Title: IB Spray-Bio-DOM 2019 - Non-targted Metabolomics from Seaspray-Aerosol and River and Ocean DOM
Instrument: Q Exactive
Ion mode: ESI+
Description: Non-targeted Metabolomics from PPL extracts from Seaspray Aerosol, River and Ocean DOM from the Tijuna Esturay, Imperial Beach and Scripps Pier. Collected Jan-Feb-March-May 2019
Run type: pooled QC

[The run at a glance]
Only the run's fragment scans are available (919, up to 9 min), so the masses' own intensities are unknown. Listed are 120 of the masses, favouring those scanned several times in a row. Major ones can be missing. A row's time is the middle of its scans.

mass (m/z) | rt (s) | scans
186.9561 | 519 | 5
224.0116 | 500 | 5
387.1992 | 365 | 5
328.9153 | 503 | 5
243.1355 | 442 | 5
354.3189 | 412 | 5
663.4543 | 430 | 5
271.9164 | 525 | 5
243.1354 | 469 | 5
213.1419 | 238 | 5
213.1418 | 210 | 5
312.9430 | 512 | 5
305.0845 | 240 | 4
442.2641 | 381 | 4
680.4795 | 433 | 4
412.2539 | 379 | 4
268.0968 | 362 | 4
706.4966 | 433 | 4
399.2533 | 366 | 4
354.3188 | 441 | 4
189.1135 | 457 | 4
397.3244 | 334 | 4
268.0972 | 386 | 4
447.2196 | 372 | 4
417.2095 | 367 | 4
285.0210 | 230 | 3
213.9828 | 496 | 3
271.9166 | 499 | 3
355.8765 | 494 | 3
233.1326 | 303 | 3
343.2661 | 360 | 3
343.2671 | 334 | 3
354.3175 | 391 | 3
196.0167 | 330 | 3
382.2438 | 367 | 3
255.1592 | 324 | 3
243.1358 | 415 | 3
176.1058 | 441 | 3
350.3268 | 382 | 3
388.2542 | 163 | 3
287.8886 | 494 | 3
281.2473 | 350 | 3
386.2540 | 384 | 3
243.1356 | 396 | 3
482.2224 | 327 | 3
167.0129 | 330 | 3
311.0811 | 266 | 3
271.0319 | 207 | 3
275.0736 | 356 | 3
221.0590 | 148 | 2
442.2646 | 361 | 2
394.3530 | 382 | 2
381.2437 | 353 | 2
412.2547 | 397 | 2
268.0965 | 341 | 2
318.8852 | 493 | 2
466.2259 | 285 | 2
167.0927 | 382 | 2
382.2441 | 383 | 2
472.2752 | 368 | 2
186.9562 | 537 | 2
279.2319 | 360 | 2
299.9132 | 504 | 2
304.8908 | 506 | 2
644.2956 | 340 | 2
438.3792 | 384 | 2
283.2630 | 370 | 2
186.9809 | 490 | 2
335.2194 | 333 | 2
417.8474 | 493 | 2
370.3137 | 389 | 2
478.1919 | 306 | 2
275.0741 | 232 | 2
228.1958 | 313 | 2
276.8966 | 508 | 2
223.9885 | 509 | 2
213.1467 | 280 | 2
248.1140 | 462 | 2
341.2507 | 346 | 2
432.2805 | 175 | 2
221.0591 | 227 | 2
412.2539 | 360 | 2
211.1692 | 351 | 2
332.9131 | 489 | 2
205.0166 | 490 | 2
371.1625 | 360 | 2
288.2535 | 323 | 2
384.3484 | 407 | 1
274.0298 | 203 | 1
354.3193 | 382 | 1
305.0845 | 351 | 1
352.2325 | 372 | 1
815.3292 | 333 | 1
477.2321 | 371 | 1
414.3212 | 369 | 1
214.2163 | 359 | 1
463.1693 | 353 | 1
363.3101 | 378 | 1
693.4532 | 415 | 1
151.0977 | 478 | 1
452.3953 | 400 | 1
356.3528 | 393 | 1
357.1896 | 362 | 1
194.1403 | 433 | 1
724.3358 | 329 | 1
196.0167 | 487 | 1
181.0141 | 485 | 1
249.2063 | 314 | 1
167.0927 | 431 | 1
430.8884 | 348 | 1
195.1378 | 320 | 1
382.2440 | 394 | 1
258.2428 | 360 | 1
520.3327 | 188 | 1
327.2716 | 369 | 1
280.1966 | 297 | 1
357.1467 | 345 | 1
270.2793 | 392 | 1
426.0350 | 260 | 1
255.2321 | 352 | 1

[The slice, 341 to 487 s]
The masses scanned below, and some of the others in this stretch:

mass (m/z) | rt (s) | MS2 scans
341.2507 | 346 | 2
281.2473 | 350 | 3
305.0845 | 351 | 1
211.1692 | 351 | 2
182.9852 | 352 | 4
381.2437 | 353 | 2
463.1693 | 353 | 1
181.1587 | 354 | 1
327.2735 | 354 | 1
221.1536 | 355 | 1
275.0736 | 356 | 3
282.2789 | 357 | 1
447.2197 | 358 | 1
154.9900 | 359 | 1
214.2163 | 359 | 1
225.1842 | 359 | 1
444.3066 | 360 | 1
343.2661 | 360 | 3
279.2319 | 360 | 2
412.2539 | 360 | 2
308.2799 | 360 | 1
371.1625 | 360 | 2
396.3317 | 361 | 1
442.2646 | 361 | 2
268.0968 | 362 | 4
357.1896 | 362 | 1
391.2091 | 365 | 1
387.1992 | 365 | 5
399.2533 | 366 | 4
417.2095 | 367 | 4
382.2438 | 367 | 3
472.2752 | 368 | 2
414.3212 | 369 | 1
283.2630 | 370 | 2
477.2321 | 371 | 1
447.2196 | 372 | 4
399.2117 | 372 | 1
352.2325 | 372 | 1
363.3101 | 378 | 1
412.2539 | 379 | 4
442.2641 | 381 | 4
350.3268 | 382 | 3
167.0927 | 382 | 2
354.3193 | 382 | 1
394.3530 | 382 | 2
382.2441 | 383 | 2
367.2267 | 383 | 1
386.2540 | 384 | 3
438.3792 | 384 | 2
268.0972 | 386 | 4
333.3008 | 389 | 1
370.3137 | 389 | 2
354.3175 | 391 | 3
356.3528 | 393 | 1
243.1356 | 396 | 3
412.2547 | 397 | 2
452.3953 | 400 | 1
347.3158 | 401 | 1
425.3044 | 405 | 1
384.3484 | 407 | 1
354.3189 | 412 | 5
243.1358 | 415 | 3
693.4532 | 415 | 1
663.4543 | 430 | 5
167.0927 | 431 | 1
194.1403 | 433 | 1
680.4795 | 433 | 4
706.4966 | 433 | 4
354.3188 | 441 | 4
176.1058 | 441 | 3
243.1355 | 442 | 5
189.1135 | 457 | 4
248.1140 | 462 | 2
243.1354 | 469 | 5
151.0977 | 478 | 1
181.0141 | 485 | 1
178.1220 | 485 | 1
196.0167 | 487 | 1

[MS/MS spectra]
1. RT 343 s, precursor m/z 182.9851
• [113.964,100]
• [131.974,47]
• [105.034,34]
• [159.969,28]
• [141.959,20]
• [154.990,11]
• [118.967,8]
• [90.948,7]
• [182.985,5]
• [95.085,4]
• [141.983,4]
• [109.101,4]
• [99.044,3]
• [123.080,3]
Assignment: Reads as inorganic or metal-containing ion. Estimated probability 0.80.

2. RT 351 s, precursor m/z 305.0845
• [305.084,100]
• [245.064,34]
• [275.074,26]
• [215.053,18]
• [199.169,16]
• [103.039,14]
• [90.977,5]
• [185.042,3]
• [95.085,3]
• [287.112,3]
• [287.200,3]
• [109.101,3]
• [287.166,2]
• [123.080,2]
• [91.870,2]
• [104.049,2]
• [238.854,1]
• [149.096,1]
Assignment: Best ion formula, uncertain: C10H18NaO9+. Estimated probability 0.62.
Peak formulas, by exact mass: 95.085 C7H11+; 103.039 C4H7O3+; 109.101 C8H13+; 123.080 C8H11O+; 185.042 C6H10NaO5+; 215.053 C7H12NaO6+ (C3H6O3 lost); 245.064 C8H14NaO7+ (C2H4O2 lost); 275.074 C9H16NaO8+ (CH2O lost); 305.084 precursor

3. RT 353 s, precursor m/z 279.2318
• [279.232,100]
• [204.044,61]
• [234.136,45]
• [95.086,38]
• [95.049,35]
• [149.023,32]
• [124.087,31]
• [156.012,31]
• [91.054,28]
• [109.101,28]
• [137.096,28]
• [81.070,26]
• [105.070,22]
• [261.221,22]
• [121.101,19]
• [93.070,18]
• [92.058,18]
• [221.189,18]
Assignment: Mass differences fit H2O to 261.221. Low-mass fragments fit 137.096 C9H13O+, 121.101 C9H13+, 109.101 C8H13+, 105.070 C8H9+, 95.086 C7H11+, 95.049 C6H7O+, 93.070 C7H9+, 91.054 C7H7+, 81.070 C6H9+. Possible markers: 91.054 (benzyl or tropylium). Formula: undetermined. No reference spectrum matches.

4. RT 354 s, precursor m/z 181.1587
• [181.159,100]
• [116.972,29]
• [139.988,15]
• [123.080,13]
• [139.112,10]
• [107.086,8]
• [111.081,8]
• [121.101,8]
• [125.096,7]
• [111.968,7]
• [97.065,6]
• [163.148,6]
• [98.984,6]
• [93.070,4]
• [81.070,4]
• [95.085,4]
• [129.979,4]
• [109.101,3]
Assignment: Best ion formula, uncertain: C12H21O+. The call may need more than this one scan. Estimated probability 0.74.
Peak formulas, by exact mass: 81.070 C6H9+; 93.070 C7H9+ (C5H12O lost); 95.085 C7H11+ (C5H10O lost); 97.065 C6H9O+ (C6H12 lost); 107.086 C8H11+ (C4H10O lost); 109.101 C8H13+ (C4H8O lost); 111.081 C7H11O+ (C5H10 lost); 121.101 C9H13+ (C3H8O lost); 123.080 C8H11O+ (C4H10 lost); 125.096 C8H13O+ (C4H8 lost); 139.112 C9H15O+ (C3H6 lost); 163.148 C12H19+ (H2O lost); 181.159 precursor

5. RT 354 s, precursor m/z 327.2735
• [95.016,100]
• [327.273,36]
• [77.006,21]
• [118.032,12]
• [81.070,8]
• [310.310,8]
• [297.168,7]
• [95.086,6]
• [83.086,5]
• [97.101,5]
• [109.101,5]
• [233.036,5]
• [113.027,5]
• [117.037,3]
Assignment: Low-mass fragments fit 95.086 C7H11+, 83.086 C6H11+, 81.070 C6H9+. Formula: undetermined. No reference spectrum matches.

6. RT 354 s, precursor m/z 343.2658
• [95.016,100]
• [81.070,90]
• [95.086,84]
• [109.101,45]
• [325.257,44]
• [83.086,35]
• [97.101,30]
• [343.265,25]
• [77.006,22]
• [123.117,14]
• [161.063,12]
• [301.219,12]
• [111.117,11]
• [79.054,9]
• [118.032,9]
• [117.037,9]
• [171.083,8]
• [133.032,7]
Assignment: C20H39O2S+; most likely C20H38O2S as [M+H]+. No structure assigned. Estimated probability 0.80.
Peak formulas, by exact mass: 77.006 C2H5OS+; 79.054 C6H7+; 81.070 C6H9+; 83.086 C6H11+; 95.016 C2H7O2S+; 95.086 C7H11+; 97.101 C7H13+; 109.101 C8H13+; 111.117 C8H15+; 117.037 C5H9OS+; 123.117 C9H15+; 133.032 C5H9O2S+; 161.063 C7H13O2S+; 171.083 C9H15OS+; 301.219 C17H33O2S+ (C3H6 lost); 325.257 C20H37OS+ (H2O lost); 343.265 precursor

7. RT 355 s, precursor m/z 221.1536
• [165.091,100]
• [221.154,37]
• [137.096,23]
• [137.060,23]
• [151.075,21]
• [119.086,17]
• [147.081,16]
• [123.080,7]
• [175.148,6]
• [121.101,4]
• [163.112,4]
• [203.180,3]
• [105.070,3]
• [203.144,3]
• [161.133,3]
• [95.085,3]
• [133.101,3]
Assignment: Tentatively 2,6-Di-tert-butyl-1,4-benzoquinone, CC(C)(C)C1=CC(=O)C=C(C(C)(C)C)C1=O (C14H20O2, [M+H]+). Estimated probability 0.63.
Possible structures for C14H20O2 [M+H]+ (probability): 2,6-Di-tert-butyl-1,4-benzoquinone, CC(C)(C)C1=CC(=O)C=C(C(C)(C)C)C1=O: 0.63; CC(C)(C)C1=CC(=O)C(C(C)(C)C)=CC1=O: 0.07; 2,2,5,7,8-Pentamethyl-6-chromanol, Cc1c(C)c2c(c(C)c1O)CCC(C)(C)O2: 0.06; 2,6-di(butan-2-yl)cyclohexa-2,5-diene-1,4-dione, CCC(C)C1=CC(=O)C=C(C(C)CC)C1=O: 0.04; none of these: 0.20
Peak formulas, by exact mass: 119.086 C9H11+; 121.101 C9H13+; 123.080 C8H11O+ (C6H10O lost); 137.060 C8H9O2+ (C6H12 lost); 137.096 C9H13O+ (C5H8O lost); 147.081 C10H11O+ (C4H10O lost); 151.075 C9H11O2+ (C5H10 lost); 165.091 C10H13O2+ (C4H8 lost); 175.148 C13H19+ (CH2O2 lost); 221.154 precursor

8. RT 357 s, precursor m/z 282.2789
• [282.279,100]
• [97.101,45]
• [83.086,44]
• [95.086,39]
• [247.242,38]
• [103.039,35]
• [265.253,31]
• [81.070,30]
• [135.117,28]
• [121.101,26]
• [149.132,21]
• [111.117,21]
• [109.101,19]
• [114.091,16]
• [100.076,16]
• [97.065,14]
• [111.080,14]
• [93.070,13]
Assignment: A weak lead: FA 18:1 amide, C18H35NO, [M+H]+. Estimated probability 0.63.
Peak formulas, by exact mass: 81.070 C6H9+; 83.086 C6H11+; 93.070 C7H9+; 95.086 C7H11+; 97.065 C6H9O+; 97.101 C7H13+; 100.076 C5H10NO+; 109.101 C8H13+; 111.080 C7H11O+; 111.117 C8H15+; 114.091 C6H12NO+; 121.101 C9H13+; 135.117 C10H15+; 149.132 C11H17+; 247.242 C18H31+ (H2O + NH3 lost); 265.253 C18H33O+ (NH3 lost); 282.279 precursor

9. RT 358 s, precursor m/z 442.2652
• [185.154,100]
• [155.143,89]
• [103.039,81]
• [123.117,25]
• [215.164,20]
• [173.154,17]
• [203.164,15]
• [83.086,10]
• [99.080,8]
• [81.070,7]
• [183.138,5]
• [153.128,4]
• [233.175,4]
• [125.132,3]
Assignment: C19H40NO10+; most likely C19H36O10 as [M+NH4]+. No structure assigned. Estimated probability 0.86.
Peak formulas, by exact mass: 81.070 C6H9+; 83.086 C6H11+; 99.080 C6H11O+; 103.039 C4H7O3+; 123.117 C9H15+; 153.128 C10H17O+; 155.143 C10H19O+; 173.154 C10H21O2+; 183.138 C11H19O2+; 185.154 C11H21O2+; 203.164 C11H23O3+; 215.164 C12H23O3+

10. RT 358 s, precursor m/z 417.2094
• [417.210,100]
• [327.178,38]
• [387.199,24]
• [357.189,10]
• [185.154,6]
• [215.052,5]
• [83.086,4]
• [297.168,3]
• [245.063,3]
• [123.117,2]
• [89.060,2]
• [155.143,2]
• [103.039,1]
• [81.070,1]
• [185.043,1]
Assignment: C18H34NaO9+; most likely C18H34O9 as [M+Na]+. No structure assigned. This ion alone may not settle the call. Estimated probability 0.77.
Peak formulas, by exact mass: 83.086 C6H11+; 89.060 C4H9O2+; 123.117 C9H15+; 155.143 C10H19O+; 185.154 C11H21O2+; 215.052 C7H12NaO6+; 245.063 C8H14NaO7+; 297.168 C14H26NaO5+; 327.178 C15H28NaO6+ (C3H6O3 lost); 357.189 C16H30NaO7+ (C2H4O2 lost); 387.199 C17H32NaO8+ (CH2O lost); 417.210 precursor

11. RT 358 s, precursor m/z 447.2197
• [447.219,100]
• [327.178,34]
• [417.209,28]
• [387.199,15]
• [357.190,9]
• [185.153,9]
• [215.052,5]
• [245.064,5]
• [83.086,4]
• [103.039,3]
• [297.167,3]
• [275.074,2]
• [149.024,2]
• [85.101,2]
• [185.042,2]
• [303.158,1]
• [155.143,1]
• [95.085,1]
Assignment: Comes out with scan 9, and the two masses fit one molecule, C19H36O10, as [M+NH4]+ there and [M+Na]+ here. So this ion is probably C19H36NaO10+.
Peak formulas, by exact mass: 83.086 C6H11+; 85.101 C6H13+; 103.039 C4H7O3+; 149.024 C8H5O3+; 155.143 C10H19O+; 185.042 C6H10NaO5+; 185.153 C11H21O2+; 215.052 C7H12NaO6+; 245.064 C8H14NaO7+; 275.074 C9H16NaO8+; 297.167 C14H26NaO5+; 327.178 C15H28NaO6+; 387.199 C17H32NaO8+ (C2H4O2 lost); 417.209 C18H34NaO9+ (CH2O lost); 447.219 precursor

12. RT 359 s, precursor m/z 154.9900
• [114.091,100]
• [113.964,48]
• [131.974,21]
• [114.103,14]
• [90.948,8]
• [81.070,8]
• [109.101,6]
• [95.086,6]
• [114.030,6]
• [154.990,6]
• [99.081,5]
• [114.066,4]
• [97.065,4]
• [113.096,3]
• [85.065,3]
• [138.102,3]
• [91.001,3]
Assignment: Reads as iron adduct ion (FeC4H7N2O+). A better scan would help confirm this. Estimated probability 0.94.

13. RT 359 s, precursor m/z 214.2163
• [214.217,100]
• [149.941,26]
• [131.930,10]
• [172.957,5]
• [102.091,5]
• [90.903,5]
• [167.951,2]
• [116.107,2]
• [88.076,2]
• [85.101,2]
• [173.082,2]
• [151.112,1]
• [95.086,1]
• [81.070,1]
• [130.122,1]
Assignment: C13H28NO+; most likely C13H27NO as [M+H]+. No structure assigned.

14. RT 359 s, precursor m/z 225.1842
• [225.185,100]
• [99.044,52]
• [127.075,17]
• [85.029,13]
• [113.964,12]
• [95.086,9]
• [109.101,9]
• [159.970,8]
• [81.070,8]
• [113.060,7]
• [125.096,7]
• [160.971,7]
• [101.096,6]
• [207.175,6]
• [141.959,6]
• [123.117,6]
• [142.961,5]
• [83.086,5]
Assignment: C14H25O2+; most likely C14H24O2 as [M+H]+. No structure assigned. Estimated probability 0.74.
Peak formulas, by exact mass: 81.070 C6H9+; 83.086 C6H11+; 85.029 C4H5O2+; 95.086 C7H11+; 99.044 C5H7O2+; 101.096 C6H13O+; 109.101 C8H13+; 113.060 C6H9O2+; 123.117 C9H15+; 125.096 C8H13O+; 127.075 C7H11O2+ (C7H14 lost); 207.175 C14H23O+ (H2O lost); 225.185 precursor

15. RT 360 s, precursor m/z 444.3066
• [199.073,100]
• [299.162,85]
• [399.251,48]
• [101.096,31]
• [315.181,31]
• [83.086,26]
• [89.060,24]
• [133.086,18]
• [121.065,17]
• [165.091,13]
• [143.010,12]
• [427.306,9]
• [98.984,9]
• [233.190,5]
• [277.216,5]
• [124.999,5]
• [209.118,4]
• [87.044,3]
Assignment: Best ion formula, uncertain: C20H47NO7P+. Estimated probability 0.85.
Peak formulas, by exact mass: 83.086 C6H11+; 89.060 C4H9O2+; 98.984 H4O4P+; 101.096 C6H13O+; 121.065 C8H9O+; 124.999 C2H6O4P+; 133.086 C6H13O3+; 143.010 C2H8O5P+; 165.091 C10H13O2+; 199.073 C6H16O5P+; 209.118 C12H17O3+; 233.190 C16H25O+; 277.216 C18H29O2+; 299.162 C12H28O6P+; 399.251 C18H40O7P+ (C2H7N lost)

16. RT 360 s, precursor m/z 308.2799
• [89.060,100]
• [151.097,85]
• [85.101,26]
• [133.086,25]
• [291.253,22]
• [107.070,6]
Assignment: [M+NH4]+ of C16H34O4; a weak lead is 2-[2-(2-decoxyethoxy)ethoxy]ethanol, CCCCCCCCCCOCCOCCOCCO or something close to it. Estimated probability 0.56. Likely class: Organooxygen compounds.
Peak formulas, by exact mass: 85.101 C6H13+; 107.070 C4H11O3+; 151.097 C6H15O4+; 291.253 C16H35O4+ (NH3 lost)

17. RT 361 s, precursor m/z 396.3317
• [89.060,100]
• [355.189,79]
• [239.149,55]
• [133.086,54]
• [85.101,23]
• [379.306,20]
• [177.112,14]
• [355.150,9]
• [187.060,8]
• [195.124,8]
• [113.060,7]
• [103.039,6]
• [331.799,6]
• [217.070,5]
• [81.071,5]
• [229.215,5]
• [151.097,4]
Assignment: [M+NH4]+ of C20H42O6; a weak lead is 2-[2-[2-[2-(2-decoxyethoxy)ethoxy]ethoxy]ethoxy]ethanol, CCCCCCCCCCOCCOCCOCCOCCOCCO or something close to it. Estimated probability 0.54. Likely class: Organooxygen compounds.
Peak formulas, by exact mass: 85.101 C6H13+; 89.060 C4H9O2+; 103.039 C4H7O3+; 113.060 C6H9O2+; 133.086 C6H13O3+; 151.097 C6H15O4+; 177.112 C8H17O4+; 195.124 C8H19O5+; 239.149 C10H23O6+; 379.306 C20H43O6+ (NH3 lost)

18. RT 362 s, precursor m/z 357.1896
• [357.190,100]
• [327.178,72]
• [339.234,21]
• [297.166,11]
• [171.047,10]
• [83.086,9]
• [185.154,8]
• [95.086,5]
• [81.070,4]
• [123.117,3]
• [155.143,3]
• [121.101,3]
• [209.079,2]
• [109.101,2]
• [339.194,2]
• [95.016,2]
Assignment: Best ion formula, uncertain: C16H30NaO7+. Estimated probability 0.62.
Peak formulas, by exact mass: 81.070 C6H9+; 83.086 C6H11+; 95.086 C7H11+; 123.117 C9H15+; 185.154 C11H21O2+; 297.166 C14H26NaO5+ (C2H4O2 lost); 327.178 C15H28NaO6+ (CH2O lost); 357.190 precursor

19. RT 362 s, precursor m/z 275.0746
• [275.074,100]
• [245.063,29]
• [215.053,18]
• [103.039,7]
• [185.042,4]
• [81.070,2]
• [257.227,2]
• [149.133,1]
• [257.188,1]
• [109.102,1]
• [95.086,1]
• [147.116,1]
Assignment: Best ion formula, uncertain: C9H16NaO8+. Estimated probability 0.62.
Possible structures for C9H16O8 [M+Na]+ (probability): acetyloxymethoxymethoxymethoxymethoxymethyl acetate, CC(=O)OCOCOCOCOCOC(C)=O: 0.28; none of these: 0.72
Peak formulas, by exact mass: 81.070 C6H9+; 103.039 C4H7O3+; 185.042 C6H10NaO5+ (C3H6O3 lost); 215.053 C7H12NaO6+ (C2H4O2 lost); 245.063 C8H14NaO7+ (CH2O lost); 275.074 precursor

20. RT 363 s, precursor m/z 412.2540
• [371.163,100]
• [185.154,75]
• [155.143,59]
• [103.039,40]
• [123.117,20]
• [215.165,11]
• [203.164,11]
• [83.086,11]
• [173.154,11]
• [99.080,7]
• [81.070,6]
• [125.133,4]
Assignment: C18H38NO9+; most likely C18H34O9 as [M+NH4]+. No structure assigned. Estimated probability 0.93.
Peak formulas, by exact mass: 81.070 C6H9+; 83.086 C6H11+; 99.080 C6H11O+; 103.039 C4H7O3+; 123.117 C9H15+; 125.133 C9H17+; 155.143 C10H19O+; 173.154 C10H21O2+; 185.154 C11H21O2+; 203.164 C11H23O3+; 215.165 C12H23O3+

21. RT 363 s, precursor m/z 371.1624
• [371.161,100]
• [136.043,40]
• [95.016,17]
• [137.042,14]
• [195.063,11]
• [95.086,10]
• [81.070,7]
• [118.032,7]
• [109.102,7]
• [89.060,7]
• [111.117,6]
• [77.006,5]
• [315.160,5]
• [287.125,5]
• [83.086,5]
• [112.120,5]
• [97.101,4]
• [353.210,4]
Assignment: Reads as siloxane background ion. A better scan would help confirm this. Estimated probability 0.93.

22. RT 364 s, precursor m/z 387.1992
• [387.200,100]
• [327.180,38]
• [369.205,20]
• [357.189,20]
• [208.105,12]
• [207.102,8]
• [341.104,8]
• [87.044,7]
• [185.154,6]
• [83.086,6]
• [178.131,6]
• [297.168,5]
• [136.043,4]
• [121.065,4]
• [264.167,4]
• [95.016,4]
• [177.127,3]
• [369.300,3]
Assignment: C17H32NaO8+; most likely C17H32O8 as [M+Na]+. No structure assigned. This ion alone may not settle the call. Estimated probability 0.85.
Peak formulas, by exact mass: 83.086 C6H11+; 87.044 C4H7O2+; 121.065 C8H9O+; 177.127 C12H17O+; 185.154 C11H21O2+; 207.102 C12H15O3+; 297.168 C14H26NaO5+ (C3H6O3 lost); 327.180 C17H27O6+; 357.189 C16H30NaO7+ (CH2O lost); 387.200 precursor

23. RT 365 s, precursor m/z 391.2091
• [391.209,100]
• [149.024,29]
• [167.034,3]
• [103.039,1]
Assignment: Best ion formula, uncertain: C20H32NaO6+. Estimated probability 0.90.
Peak formulas, by exact mass: 149.024 C8H5O3+; 167.034 C8H7O4+; 391.209 precursor

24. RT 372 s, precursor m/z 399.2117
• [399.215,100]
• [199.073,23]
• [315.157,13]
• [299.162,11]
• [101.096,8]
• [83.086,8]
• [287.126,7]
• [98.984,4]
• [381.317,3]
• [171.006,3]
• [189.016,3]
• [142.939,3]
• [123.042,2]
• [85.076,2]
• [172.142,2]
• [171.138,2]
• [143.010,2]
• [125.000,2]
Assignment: Low-mass fragments fit 171.138 C10H19O2+, 101.096 C6H13O+, 85.076 C4H9N2+, 83.086 C6H11+. Formula: undetermined. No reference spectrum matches.

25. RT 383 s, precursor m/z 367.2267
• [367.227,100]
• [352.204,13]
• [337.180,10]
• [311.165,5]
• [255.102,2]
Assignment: Best ion formula, uncertain: C24H31O3+. A better scan would help confirm this. Estimated probability 0.79.
Peak formulas, by exact mass: 255.102 C16H15O3+; 311.165 C20H23O3+ (C4H8 lost); 337.180 C22H25O3+ (C2H6 lost); 352.204 C23H28O3+•; 367.227 precursor

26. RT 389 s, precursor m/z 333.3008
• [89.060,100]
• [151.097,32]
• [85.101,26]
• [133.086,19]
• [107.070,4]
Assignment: [M+H]+ of C19H40O4; a weak lead is 2-[2-(2-tridecoxyethoxy)ethoxy]ethanol, CCCCCCCCCCCCCOCCOCCOCCO or something close to it. Estimated probability 0.62. Likely class: Organooxygen compounds.
Peak formulas, by exact mass: 85.101 C6H13+; 107.070 C4H11O3+; 151.097 C6H15O4+

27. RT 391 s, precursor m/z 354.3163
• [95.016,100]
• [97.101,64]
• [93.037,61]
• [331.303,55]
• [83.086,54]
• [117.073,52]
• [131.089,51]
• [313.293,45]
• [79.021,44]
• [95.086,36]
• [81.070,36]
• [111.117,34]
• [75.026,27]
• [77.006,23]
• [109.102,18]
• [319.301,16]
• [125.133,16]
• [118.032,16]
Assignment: Low-mass fragments fit 125.133 C9H17+, 111.117 C8H15+, 109.102 C8H13+, 97.101 C7H13+, 95.086 C7H11+, 83.086 C6H11+, 81.070 C6H9+. Formula: undetermined. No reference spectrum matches.

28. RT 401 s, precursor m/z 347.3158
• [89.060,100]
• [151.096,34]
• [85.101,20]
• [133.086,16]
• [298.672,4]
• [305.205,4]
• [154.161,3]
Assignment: Likely 2-[2-(2-tetradecoxyethoxy)ethoxy]ethanol, CCCCCCCCCCCCCCOCCOCCOCCO or a close isomer (C20H42O4, [M+H]+). Estimated probability 0.72. Likely class: Organooxygen compounds.
Peak formulas, by exact mass: 85.101 C6H13+; 151.096 C6H15O4+

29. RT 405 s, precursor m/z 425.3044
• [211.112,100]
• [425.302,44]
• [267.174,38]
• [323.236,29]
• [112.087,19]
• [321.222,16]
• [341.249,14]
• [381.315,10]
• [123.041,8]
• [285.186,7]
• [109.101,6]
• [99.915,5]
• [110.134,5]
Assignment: Best ion formula, uncertain: C28H41O3+. Estimated probability 0.83.
Peak formulas, by exact mass: 109.101 C8H13+; 211.112 C15H15O+; 267.174 C19H23O+; 321.222 C23H29O+; 381.315 C27H41O+ (CO2 lost); 425.302 precursor

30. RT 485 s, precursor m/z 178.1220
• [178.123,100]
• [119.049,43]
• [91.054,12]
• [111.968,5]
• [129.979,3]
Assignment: Mass differences fit C3H9N to 119.049. Low-mass fragments fit 91.054 C7H7+. Possible markers: 91.054 (benzyl or tropylium). Formula: undetermined. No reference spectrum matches.

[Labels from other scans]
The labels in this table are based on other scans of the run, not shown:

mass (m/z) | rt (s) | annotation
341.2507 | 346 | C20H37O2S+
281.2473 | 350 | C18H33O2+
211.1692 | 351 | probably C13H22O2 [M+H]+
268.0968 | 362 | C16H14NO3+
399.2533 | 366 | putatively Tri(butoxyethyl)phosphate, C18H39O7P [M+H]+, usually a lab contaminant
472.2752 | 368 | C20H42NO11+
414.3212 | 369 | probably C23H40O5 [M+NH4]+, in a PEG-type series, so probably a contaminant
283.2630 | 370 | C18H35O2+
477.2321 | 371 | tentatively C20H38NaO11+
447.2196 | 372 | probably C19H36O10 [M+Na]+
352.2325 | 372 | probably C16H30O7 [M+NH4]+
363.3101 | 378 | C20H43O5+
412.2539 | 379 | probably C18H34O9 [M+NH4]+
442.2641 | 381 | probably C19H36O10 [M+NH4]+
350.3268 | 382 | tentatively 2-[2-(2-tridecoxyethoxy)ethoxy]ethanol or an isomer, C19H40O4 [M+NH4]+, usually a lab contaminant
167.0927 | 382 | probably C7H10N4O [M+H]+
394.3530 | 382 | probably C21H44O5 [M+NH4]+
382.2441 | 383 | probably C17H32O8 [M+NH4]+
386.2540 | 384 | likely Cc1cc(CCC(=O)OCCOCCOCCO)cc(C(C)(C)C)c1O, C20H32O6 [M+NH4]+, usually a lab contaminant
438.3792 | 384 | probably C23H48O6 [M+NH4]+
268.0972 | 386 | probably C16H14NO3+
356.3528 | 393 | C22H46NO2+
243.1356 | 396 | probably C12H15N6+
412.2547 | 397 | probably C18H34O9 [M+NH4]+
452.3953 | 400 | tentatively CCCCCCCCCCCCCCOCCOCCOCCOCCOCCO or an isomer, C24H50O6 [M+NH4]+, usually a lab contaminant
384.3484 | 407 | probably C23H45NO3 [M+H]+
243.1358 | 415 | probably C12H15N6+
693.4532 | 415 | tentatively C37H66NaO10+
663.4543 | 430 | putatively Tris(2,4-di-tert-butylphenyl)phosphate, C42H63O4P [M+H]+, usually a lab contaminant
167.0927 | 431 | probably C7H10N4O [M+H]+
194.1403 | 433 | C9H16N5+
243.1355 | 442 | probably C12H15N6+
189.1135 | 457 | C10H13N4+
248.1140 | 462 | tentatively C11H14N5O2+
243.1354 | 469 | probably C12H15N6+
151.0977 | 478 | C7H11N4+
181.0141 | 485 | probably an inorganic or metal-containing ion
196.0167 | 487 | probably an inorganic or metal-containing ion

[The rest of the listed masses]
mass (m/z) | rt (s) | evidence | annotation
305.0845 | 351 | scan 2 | tentatively C10H18NaO9+
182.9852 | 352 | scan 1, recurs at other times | probably an inorganic or metal-containing ion (perhaps background, or a peak's tail)
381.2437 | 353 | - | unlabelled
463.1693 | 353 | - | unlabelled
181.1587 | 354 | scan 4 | tentatively C12H21O+
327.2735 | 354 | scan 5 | unlabelled
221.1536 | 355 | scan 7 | tentatively 2,6-Di-tert-butyl-1,4-benzoquinone, C14H20O2 [M+H]+, usually a lab contaminant
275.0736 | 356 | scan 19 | tentatively C9H16NaO8+
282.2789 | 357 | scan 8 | tentatively FA 18:1 amide, C18H35NO [M+H]+, usually a lab contaminant
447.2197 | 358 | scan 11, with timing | probably [M+Na]+ of the molecule that gives 442.2646 (C19H36O10)
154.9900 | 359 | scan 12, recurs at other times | probably an iron adduct ion (perhaps background, or a peak's tail)
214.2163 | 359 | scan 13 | probably C13H27NO [M+H]+
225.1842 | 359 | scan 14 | probably C14H24O2 [M+H]+
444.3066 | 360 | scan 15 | tentatively C20H47NO7P+
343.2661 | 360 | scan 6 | probably C20H38O2S [M+H]+
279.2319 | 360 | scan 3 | unlabelled
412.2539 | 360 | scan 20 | probably C18H34O9 [M+NH4]+
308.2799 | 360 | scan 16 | tentatively 2-[2-(2-decoxyethoxy)ethoxy]ethanol or an isomer, C16H34O4 [M+NH4]+, usually a lab contaminant
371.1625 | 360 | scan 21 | probably a siloxane background ion
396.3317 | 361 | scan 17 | tentatively 2-[2-[2-[2-(2-decoxyethoxy)ethoxy]ethoxy]ethoxy]ethanol or an isomer, C20H42O6 [M+NH4]+, usually a lab contaminant
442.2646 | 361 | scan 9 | probably C19H36O10 [M+NH4]+
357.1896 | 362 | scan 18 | tentatively C16H30NaO7+
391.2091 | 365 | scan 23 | tentatively C20H32NaO6+
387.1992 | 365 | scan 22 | probably C17H32O8 [M+Na]+
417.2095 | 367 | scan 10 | probably C18H34O9 [M+Na]+
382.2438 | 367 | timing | probably [M+NH4]+ of the molecule that gives 387.1992 (C17H32O8)
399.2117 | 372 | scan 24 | unlabelled
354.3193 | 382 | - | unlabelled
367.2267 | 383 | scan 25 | tentatively C24H31O3+
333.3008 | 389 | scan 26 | tentatively 2-[2-(2-tridecoxyethoxy)ethoxy]ethanol or an isomer, C19H40O4 [M+H]+, usually a lab contaminant
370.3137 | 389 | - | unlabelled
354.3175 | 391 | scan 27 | unlabelled
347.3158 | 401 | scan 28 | likely 2-[2-(2-tetradecoxyethoxy)ethoxy]ethanol or an isomer, C20H42O4 [M+H]+, usually a lab contaminant
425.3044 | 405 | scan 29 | tentatively C28H41O3+
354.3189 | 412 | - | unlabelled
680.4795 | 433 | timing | probably [M+NH4]+ of the molecule that gives 663.4543 (putatively Tris(2,4-di-tert-butylphenyl)phosphate), usually a lab contaminant
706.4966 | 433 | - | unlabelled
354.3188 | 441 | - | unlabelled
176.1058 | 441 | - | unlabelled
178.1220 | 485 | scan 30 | unlabelled

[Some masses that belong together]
- At 361 s, 2 masses probably come from one molecule, C19H36O10: 442.2646 [M+NH4]+ and 447.2197 [M+Na]+.
- At 365 s, 2 masses probably come from one molecule, C17H32O8: 387.1992 [M+Na]+ and 382.2438 [M+NH4]+.
- At 430 s, 2 masses probably come from one molecule, putatively Tris(2,4-di-tert-butylphenyl)phosphate (C42H63O4P), usually a lab contaminant: 663.4543 [M+H]+ and 680.4795 [M+NH4]+.